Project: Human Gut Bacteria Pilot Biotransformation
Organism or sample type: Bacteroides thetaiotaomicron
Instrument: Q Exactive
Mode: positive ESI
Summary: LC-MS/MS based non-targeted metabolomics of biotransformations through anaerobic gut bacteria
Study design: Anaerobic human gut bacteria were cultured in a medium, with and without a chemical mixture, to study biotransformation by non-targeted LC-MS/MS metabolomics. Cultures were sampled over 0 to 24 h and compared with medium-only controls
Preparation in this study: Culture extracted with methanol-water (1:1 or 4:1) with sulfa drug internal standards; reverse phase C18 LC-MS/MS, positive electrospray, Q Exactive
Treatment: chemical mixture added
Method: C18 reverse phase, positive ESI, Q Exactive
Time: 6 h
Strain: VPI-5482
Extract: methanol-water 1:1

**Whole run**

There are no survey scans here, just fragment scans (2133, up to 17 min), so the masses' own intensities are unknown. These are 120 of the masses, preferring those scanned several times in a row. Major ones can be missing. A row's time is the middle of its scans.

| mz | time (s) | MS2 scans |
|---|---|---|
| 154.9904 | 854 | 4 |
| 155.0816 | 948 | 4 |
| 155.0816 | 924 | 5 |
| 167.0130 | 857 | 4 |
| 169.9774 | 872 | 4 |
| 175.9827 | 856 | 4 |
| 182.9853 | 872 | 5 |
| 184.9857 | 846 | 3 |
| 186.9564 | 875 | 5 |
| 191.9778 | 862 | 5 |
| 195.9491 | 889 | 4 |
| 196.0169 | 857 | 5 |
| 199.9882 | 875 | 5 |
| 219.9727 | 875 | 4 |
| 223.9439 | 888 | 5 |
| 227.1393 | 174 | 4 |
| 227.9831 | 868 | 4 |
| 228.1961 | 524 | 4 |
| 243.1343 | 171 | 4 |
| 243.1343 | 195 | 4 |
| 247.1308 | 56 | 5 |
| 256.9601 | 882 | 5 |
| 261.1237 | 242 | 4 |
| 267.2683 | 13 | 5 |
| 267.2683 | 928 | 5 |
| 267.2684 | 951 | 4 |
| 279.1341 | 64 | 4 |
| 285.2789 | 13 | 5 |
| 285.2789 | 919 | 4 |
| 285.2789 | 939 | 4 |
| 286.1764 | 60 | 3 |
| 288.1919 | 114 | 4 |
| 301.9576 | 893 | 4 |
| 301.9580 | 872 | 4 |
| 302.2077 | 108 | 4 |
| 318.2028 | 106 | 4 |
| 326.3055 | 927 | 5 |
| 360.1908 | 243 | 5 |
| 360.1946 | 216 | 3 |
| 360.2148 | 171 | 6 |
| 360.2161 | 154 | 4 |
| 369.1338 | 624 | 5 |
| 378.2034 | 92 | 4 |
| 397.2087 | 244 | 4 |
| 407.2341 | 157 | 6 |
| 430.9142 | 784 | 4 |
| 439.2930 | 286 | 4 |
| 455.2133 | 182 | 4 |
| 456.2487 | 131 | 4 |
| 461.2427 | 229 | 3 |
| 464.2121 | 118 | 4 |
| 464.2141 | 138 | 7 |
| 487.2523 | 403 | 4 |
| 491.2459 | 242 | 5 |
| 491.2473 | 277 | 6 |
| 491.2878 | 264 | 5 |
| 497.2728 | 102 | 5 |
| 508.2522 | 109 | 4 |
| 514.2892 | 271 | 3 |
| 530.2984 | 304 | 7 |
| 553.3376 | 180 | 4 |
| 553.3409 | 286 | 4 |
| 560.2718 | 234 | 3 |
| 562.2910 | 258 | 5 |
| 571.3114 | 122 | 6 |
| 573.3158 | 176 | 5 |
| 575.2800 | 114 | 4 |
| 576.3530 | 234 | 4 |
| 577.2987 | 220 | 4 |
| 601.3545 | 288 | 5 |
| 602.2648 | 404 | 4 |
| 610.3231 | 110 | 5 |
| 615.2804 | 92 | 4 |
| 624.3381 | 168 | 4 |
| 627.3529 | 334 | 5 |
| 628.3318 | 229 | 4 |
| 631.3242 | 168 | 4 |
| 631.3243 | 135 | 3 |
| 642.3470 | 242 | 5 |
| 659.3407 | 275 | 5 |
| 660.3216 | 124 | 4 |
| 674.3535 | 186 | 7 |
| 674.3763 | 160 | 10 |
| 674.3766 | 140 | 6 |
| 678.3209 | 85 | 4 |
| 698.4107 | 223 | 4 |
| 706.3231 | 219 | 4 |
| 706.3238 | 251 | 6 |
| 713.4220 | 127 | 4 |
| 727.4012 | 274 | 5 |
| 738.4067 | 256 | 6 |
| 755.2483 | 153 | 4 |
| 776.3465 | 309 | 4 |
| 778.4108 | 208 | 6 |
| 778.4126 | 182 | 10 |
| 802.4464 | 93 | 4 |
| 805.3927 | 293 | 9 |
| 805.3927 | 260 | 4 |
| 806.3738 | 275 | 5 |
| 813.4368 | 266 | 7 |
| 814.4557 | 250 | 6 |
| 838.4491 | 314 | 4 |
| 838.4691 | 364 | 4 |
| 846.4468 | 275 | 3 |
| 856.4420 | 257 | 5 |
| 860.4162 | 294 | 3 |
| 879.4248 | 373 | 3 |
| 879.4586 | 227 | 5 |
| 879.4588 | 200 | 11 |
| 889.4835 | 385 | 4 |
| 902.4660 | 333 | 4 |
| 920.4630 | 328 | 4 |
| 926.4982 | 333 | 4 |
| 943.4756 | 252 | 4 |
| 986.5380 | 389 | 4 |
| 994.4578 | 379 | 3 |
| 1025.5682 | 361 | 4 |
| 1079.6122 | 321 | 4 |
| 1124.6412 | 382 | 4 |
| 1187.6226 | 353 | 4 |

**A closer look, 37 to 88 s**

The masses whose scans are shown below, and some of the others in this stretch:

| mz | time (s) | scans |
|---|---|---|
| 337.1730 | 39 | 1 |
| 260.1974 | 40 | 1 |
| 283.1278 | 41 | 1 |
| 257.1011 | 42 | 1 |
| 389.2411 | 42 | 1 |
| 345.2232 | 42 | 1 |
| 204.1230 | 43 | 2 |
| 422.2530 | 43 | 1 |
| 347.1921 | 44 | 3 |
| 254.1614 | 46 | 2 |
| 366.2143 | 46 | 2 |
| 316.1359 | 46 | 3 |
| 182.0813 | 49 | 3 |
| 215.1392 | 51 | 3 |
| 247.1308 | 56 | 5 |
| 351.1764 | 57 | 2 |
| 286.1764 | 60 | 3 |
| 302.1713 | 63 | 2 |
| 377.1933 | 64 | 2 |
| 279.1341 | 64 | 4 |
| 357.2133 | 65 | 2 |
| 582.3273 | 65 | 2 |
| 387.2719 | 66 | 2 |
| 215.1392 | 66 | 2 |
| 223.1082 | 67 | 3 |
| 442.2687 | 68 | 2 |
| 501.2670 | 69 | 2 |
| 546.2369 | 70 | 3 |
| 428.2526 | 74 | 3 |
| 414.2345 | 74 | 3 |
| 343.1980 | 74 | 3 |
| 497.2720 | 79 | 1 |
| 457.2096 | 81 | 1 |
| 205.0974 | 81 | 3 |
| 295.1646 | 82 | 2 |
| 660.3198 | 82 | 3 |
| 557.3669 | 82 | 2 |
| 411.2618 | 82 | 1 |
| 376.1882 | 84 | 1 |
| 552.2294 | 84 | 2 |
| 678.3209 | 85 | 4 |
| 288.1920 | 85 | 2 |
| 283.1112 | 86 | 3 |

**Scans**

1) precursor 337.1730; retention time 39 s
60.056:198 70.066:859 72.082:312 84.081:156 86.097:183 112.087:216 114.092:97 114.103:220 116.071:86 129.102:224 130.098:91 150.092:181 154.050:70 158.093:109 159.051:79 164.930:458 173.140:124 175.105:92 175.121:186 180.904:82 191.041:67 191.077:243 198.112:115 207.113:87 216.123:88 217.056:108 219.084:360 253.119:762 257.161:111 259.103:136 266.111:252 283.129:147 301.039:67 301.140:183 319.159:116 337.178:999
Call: Neutral losses: C6H10O5 to 175.121. Fragments with one fitting formula: 173.140 C7H17N4O+, 158.093 C6H12N3O2+, 154.050 C7H8NO3+, 150.092 C9H12NO+, 130.098 C5H12N3O+, 129.102 C6H13N2O+, 116.071 C5H10NO2+, 114.103 C5H12N3+, 114.092 C6H12NO+, 112.087 C5H10N3+, 86.097 C5H12N+, 84.081 C5H10N+, 72.082 C4H10N+, 70.066 C4H8N+. No confident formula. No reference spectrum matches.

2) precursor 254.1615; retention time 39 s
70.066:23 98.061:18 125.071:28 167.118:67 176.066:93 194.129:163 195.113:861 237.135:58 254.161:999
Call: [M+H]+ of C11H19N5O2; a weak lead is Verpacamide A, NC(N)=NCCCC1NC(=O)C2CCCN2C1=O or something close to it. Class: Carboxylic acids and derivatives.
Fragment ions: 254.161 precursor | 237.135 C11H17N4O2+ (NH3 lost) | 195.113 C10H15N2O2+ (CH5N3 lost) | 194.129 C10H16N3O+ (CH4N2O lost) | 167.118 C9H15N2O+ (C2H5N3O lost)

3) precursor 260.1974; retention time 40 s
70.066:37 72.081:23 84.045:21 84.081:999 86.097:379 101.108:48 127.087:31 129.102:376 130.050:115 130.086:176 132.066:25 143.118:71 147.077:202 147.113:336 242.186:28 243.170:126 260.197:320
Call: [M+H]+ of C12H25N3O3; a weak lead is H-Lys-Leu-OH, CC(C)CC(NC(=O)C(N)CCCCN)C(=O)O or something close to it.
Fragment ions: 260.197 precursor | 243.170 C12H23N2O3+ (NH3 lost) | 147.113 C6H15N2O2+ | 147.077 C5H11N2O3+ | 143.118 C7H15N2O+ | 130.086 C6H12NO2+ | 130.050 C5H8NO3+ | 129.102 C6H13N2O+ | 101.108 C5H13N2+ | 86.097 C5H12N+ | 84.081 C5H10N+

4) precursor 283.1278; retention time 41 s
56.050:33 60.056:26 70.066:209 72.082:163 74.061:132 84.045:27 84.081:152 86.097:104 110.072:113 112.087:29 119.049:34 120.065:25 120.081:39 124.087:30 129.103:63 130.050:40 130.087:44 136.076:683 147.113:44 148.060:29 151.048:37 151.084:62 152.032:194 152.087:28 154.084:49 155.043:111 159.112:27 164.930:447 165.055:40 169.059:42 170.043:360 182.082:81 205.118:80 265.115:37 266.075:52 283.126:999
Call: Tentative composition C11H20N2NaO5+.
Fragment ions: 283.126 precursor | 265.115 C11H18N2NaO4+ (H2O lost) | 205.118 C8H17N2O4+ (C3H3NaO lost) | 182.082 C9H12NO3+ | 170.043 C5H9NNaO4+ | 169.059 C5H10N2NaO3+ | 165.055 C9H9O3+ | 155.043 C4H8N2NaO3+ | 154.084 C6H13NNaO2+ | 152.032 C5H7NNaO3+ | 151.084 C6H12N2NaO+ | 151.048 C5H8N2NaO2+ | 148.060 C5H10NO4+ | 147.113 C6H15N2O2+ | 136.076 C8H10NO+ | 130.087 C6H12NO2+ | 130.050 C5H8NO3+ | 129.103 C6H13N2O+ | 120.081 C8H10N+ | 119.049 C8H7O+ | 86.097 C5H12N+ | 84.081 C5H10N+ | 74.061 C3H8NO+ | 72.082 C4H10N+ | 70.066 C4H8N+ | 56.050 C3H6N+

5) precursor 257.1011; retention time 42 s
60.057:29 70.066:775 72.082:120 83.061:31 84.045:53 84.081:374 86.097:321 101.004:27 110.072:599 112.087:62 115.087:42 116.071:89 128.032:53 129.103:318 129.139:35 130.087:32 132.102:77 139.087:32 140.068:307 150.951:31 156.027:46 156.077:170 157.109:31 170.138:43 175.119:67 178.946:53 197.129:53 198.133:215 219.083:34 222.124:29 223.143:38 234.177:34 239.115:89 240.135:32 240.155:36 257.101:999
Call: Tentatively Cyclo(his-pro), O=C1C(Cc2cnc[nH]2)N=C(O)C2CCCN12 (C11H14N4O2, [M+Na]+). This ion alone may not settle the call.
Fragment ions: 257.101 precursor | 156.077 C6H10N3O2+ | 140.068 C5H11NNaO2+ | 139.087 C7H11N2O+ | 130.087 C6H12NO2+ | 116.071 C5H10NO2+ | 115.087 C5H11N2O+ | 112.087 C5H10N3+ | 110.072 C5H8N3+ | 86.097 C5H12N+ | 84.081 C5H10N+ | 84.045 C4H6NO+ | 83.061 C4H7N2+ | 72.082 C4H10N+ | 70.066 C4H8N+

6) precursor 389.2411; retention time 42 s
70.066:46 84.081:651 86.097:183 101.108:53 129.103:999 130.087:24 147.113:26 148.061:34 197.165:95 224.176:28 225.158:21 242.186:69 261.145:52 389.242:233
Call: [M+H]+ of C17H32N4O6; a weak lead is Lys-Ile-Glu, CCC(C)C(NC(=O)C(N)CCCCN)C(=O)NC(CCC(=O)O)C(=O)O or something close to it.
Fragment ions: 389.242 precursor | 261.145 C11H21N2O5+ | 242.186 C12H24N3O2+ | 197.165 C11H21N2O+ | 129.103 C6H13N2O+ | 101.108 C5H13N2+ | 86.097 C5H12N+ | 84.081 C5H10N+ | 70.066 C4H8N+
Structure candidates for C17H32N4O6 [M+H]+, most likely first: Lys-Ile-Glu, CCC(C)C(NC(=O)C(N)CCCCN)C(=O)NC(CCC(=O)O)C(=O)O, p=0.30 | Lys-Leu-Glu, CC(C)CC(NC(=O)C(N)CCCCN)C(=O)NC(CCC(=O)O)C(=O)O, p=0.11 | none of these, p=0.59

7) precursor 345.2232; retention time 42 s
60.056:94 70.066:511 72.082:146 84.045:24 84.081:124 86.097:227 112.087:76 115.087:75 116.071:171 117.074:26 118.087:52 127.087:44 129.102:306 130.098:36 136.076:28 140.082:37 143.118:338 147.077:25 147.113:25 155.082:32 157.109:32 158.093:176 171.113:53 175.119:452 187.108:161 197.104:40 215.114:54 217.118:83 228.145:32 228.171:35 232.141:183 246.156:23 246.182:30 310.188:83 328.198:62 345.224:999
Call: [M+H]+ of C14H28N6O4; a weak lead is Gly-Ile-Arg, CCC(C)C(NC(=O)CN)C(=O)NC(CCCN=C(N)N)C(=O)O or something close to it. Class: Polypeptides.
Fragment ions: 345.224 precursor | 328.198 C14H26N5O4+ (NH3 lost) | 310.188 C14H24N5O3+ (H2O + NH3 lost) | 246.182 C11H24N3O3+ (C3H5N3O lost) | 246.156 C9H20N5O3+ (C5H9NO lost) | 232.141 C8H18N5O3+ | 228.171 C11H22N3O2+ | 228.145 C9H18N5O2+ | 217.118 C9H17N2O4+ | 215.114 C8H15N4O3+ | 197.104 C8H13N4O2+ | 187.108 C8H15N2O3+ | 175.119 C6H15N4O2+ | 171.113 C8H15N2O2+ | 158.093 C6H12N3O2+ | 157.109 C6H13N4O+ | 155.082 C7H11N2O2+ | 147.113 C6H15N2O2+ | 147.077 C5H11N2O3+ | 143.118 C7H15N2O+ | 140.082 C6H10N3O+ | 136.076 C8H10NO+ | 130.098 C5H12N3O+ | 129.102 C6H13N2O+ | 127.087 C6H11N2O+ | 118.087 C5H12NO2+ | 116.071 C5H10NO2+ | 115.087 C5H11N2O+ | 112.087 C5H10N3+ | 86.097 C5H12N+ | 84.081 C5H10N+ | 84.045 C4H6NO+ | 72.082 C4H10N+ | 70.066 C4H8N+

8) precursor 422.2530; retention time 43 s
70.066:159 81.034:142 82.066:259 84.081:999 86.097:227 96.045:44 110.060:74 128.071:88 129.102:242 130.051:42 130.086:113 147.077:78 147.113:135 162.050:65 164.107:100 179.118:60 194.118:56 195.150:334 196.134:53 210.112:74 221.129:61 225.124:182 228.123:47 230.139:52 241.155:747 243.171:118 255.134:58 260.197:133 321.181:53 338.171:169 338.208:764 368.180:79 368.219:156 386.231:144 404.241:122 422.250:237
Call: Fragments with one fitting formula: 147.113 C6H15N2O2+, 147.077 C5H11N2O3+, 130.086 C6H12NO2+, 129.102 C6H13N2O+, 128.071 C6H10NO2+, 110.060 C6H8NO+, 86.097 C5H12N+, 84.081 C5H10N+, 82.066 C5H8N+, 81.034 C5H5O+, 70.066 C4H8N+. Ranked ion formulas (unconfirmed): C19H32N7O4+, score 0.11. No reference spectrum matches.

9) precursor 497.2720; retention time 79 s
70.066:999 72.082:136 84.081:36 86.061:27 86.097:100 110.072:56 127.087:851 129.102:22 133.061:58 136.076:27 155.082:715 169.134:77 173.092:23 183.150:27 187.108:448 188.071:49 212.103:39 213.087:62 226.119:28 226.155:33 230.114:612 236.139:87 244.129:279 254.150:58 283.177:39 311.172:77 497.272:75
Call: [M+H]+ of C22H36N6O7; a weak lead is CC(NC(=O)C1CCCN1C(=O)CNC(=O)C(NC(=O)C1CCCN1C(=O)CN)C(C)C)C(=O)O or something close to it. Class: Polypeptides.
Fragment ions: 497.272 precursor | 311.172 C14H23N4O4+ | 254.150 C12H20N3O3+ | 244.129 C10H18N3O4+ | 236.139 C12H18N3O2+ | 230.114 C9H16N3O4+ | 213.087 C9H13N2O4+ | 188.071 C11H10NO2+ | 187.108 C8H15N2O3+ | 169.134 C9H17N2O+ | 155.082 C7H11N2O2+ | 133.061 C4H9N2O3+ | 127.087 C6H11N2O+ | 110.072 C5H8N3+ | 86.097 C5H12N+ | 72.082 C4H10N+ | 70.066 C4H8N+

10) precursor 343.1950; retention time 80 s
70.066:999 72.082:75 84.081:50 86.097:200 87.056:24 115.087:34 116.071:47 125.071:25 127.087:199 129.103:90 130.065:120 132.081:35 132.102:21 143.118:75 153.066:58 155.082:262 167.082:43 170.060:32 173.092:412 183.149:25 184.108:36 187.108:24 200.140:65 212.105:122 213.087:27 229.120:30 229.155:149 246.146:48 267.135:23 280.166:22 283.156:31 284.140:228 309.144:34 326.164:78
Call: Fragments with one fitting formula: 173.092 C7H13N2O3+, 143.118 C7H15N2O+, 130.065 C9H8N+, 129.103 C6H13N2O+, 127.087 C6H11N2O+, 86.097 C5H12N+, 84.081 C5H10N+, 72.082 C4H10N+, 70.066 C4H8N+. No confident formula. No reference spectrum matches.

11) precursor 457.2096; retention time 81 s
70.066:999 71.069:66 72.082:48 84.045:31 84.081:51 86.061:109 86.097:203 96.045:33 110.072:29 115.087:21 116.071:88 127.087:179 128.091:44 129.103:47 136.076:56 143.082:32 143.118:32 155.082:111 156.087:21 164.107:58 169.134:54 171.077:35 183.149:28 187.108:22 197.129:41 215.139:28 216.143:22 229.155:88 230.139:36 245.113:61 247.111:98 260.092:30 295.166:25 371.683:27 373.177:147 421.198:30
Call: Fragments with one fitting formula: 169.134 C9H17N2O+, 164.107 C10H14NO+, 155.082 C7H11N2O2+, 136.076 C8H10NO+, 127.087 C6H11N2O+, 116.071 C5H10NO2+, 86.097 C5H12N+, 86.061 C4H8NO+, 84.081 C5H10N+, 70.066 C4H8N+. No confident formula. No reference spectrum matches.

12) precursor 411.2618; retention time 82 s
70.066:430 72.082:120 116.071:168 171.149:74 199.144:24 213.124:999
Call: Likely CC(C)C(N)C(=O)NC(C(=O)N1CCCC1C(=O)N1CCCC1C(=O)O)C(C)C or a close isomer (C20H34N4O5, [M+H]+). Class: Polypeptides.
Fragment ions: 213.124 C10H17N2O3+ | 171.149 C9H19N2O+ | 116.071 C5H10NO2+ | 72.082 C4H10N+ | 70.066 C4H8N+

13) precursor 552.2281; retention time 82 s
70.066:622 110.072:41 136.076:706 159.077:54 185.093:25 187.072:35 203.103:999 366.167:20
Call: [M+H]+ of C24H33N5O10; a weak lead is CC(NC(=O)C(N)CC(=O)O)C(=O)NC(Cc1ccc(O)cc1)C(=O)N1CCCC1C(=O)NC(CO)C(=O)O or something close to it. Class: Polypeptides.
Fragment ions: 203.103 C8H15N2O4+ | 159.077 C6H11N2O3+ | 136.076 C8H10NO+ | 110.072 C5H8N3+ | 70.066 C4H8N+
Structure candidates for C24H33N5O10 [M+H]+, most likely first: CC(NC(=O)C(N)CC(=O)O)C(=O)NC(Cc1ccc(O)cc1)C(=O)N1CCCC1C(=O)NC(CO)C(=O)O, p=0.24 | NCC(=O)NC(CCC(=O)O)C(=O)NC(Cc1ccc(O)cc1)C(=O)N1CCCC1C(=O)NC(CO)C(=O)O (in silico), p=0.03 | none of these, p=0.73

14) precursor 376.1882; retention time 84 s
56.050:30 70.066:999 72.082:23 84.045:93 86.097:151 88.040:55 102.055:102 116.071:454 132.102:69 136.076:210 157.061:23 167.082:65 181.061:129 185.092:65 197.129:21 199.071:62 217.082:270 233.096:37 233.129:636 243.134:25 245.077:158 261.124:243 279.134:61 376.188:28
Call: [M+H]+ of C19H25N3O5; a weak lead is Pro-Tyr-Pro, O=C(NC(Cc1ccc(O)cc1)C(=O)N1CCCC1C(=O)O)C1CCCN1 or something close to it.
Fragment ions: 376.188 precursor | 279.134 C14H19N2O4+ (C5H7NO lost) | 261.124 C14H17N2O3+ | 233.129 C13H17N2O2+ | 217.082 C8H13N2O5+ | 199.071 C8H11N2O4+ | 185.092 C8H13N2O3+ | 181.061 C8H9N2O3+ | 167.082 C8H11N2O2+ | 136.076 C8H10NO+ | 132.102 C6H14NO2+ | 116.071 C5H10NO2+ | 102.055 C4H8NO2+ | 88.040 C3H6NO2+ | 86.097 C5H12N+ | 84.045 C4H6NO+ | 70.066 C4H8N+

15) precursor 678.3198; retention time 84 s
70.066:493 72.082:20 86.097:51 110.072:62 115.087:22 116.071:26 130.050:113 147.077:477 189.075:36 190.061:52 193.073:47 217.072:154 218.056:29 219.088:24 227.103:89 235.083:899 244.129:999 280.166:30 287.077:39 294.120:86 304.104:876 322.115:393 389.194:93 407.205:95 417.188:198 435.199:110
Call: Tentative composition C29H44N9O10+.
Fragment ions: 244.129 C10H18N3O4+ | 235.083 C10H11N4O3+ | 227.103 C10H15N2O4+ | 193.073 C8H9N4O2+ | 190.061 C9H8N3O2+ | 147.077 C5H11N2O3+ | 130.050 C5H8NO3+ | 110.072 C5H8N3+ | 86.097 C5H12N+ | 70.066 C4H8N+

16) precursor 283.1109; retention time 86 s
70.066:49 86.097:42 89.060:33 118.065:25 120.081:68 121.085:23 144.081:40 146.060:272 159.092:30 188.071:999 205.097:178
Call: Fragments with one fitting formula: 120.081 C8H10N+. Ranked ion formulas (unconfirmed): C13H19N2O3S+, score 0.34. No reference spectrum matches.

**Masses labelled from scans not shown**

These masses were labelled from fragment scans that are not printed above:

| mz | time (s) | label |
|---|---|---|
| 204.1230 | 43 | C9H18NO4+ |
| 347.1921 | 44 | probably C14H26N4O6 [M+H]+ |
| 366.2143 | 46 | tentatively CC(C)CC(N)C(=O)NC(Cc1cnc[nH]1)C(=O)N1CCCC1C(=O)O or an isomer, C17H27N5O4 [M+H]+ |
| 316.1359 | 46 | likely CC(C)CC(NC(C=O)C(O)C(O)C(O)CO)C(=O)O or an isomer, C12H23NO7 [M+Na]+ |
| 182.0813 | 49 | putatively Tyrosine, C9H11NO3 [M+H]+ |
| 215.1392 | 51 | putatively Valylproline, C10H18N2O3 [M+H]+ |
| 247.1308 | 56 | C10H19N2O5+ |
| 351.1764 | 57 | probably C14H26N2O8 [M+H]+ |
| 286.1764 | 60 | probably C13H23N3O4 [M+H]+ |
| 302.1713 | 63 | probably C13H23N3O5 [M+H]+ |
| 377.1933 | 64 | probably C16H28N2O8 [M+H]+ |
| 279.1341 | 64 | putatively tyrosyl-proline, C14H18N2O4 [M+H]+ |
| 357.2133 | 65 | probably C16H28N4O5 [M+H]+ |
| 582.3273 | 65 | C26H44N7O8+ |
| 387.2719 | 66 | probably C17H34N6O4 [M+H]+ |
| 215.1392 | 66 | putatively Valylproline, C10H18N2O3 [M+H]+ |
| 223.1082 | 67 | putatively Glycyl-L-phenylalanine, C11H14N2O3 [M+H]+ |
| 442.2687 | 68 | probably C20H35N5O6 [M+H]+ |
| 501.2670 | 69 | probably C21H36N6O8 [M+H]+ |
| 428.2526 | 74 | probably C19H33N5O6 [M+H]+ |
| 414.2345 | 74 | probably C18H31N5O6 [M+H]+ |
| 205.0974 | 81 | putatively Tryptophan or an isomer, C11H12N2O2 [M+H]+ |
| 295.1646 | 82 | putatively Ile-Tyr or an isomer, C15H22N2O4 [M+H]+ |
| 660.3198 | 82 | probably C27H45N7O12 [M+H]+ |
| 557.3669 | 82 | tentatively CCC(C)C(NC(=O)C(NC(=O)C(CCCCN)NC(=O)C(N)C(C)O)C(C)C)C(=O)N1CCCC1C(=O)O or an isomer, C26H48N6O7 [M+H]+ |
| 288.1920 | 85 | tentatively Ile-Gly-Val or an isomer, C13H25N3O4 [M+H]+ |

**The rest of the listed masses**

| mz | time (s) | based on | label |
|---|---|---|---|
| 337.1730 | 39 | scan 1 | unassigned |
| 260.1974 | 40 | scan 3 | tentatively H-Lys-Leu-OH or an isomer, C12H25N3O3 [M+H]+ |
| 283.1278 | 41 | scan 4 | tentatively C11H20N2NaO5+ |
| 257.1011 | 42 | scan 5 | tentatively Cyclo(his-pro), C11H14N4O2 [M+Na]+ |
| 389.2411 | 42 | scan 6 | tentatively Lys-Ile-Glu or an isomer, C17H32N4O6 [M+H]+ |
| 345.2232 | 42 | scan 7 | tentatively Gly-Ile-Arg or an isomer, C14H28N6O4 [M+H]+ |
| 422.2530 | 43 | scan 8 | unassigned |
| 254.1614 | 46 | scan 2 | tentatively Verpacamide A or an isomer, C11H19N5O2 [M+H]+ |
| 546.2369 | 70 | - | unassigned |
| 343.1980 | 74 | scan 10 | unassigned |
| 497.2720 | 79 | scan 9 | tentatively CC(NC(=O)C1CCCN1C(=O)CNC(=O)C(NC(=O)C1CCCN1C(=O)CN)C(C)C)C(=O)O or an isomer, C22H36N6O7 [M+H]+ |
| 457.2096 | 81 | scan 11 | unassigned |
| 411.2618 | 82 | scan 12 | likely CC(C)C(N)C(=O)NC(C(=O)N1CCCC1C(=O)N1CCCC1C(=O)O)C(C)C or an isomer, C20H34N4O5 [M+H]+ |
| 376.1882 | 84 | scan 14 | tentatively Pro-Tyr-Pro or an isomer, C19H25N3O5 [M+H]+ |
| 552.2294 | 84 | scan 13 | tentatively CC(NC(=O)C(N)CC(=O)O)C(=O)NC(Cc1ccc(O)cc1)C(=O)N1CCCC1C(=O)NC(CO)C(=O)O or an isomer, C24H33N5O10 [M+H]+ |
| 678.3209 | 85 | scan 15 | tentatively C29H44N9O10+ |
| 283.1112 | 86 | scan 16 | unassigned |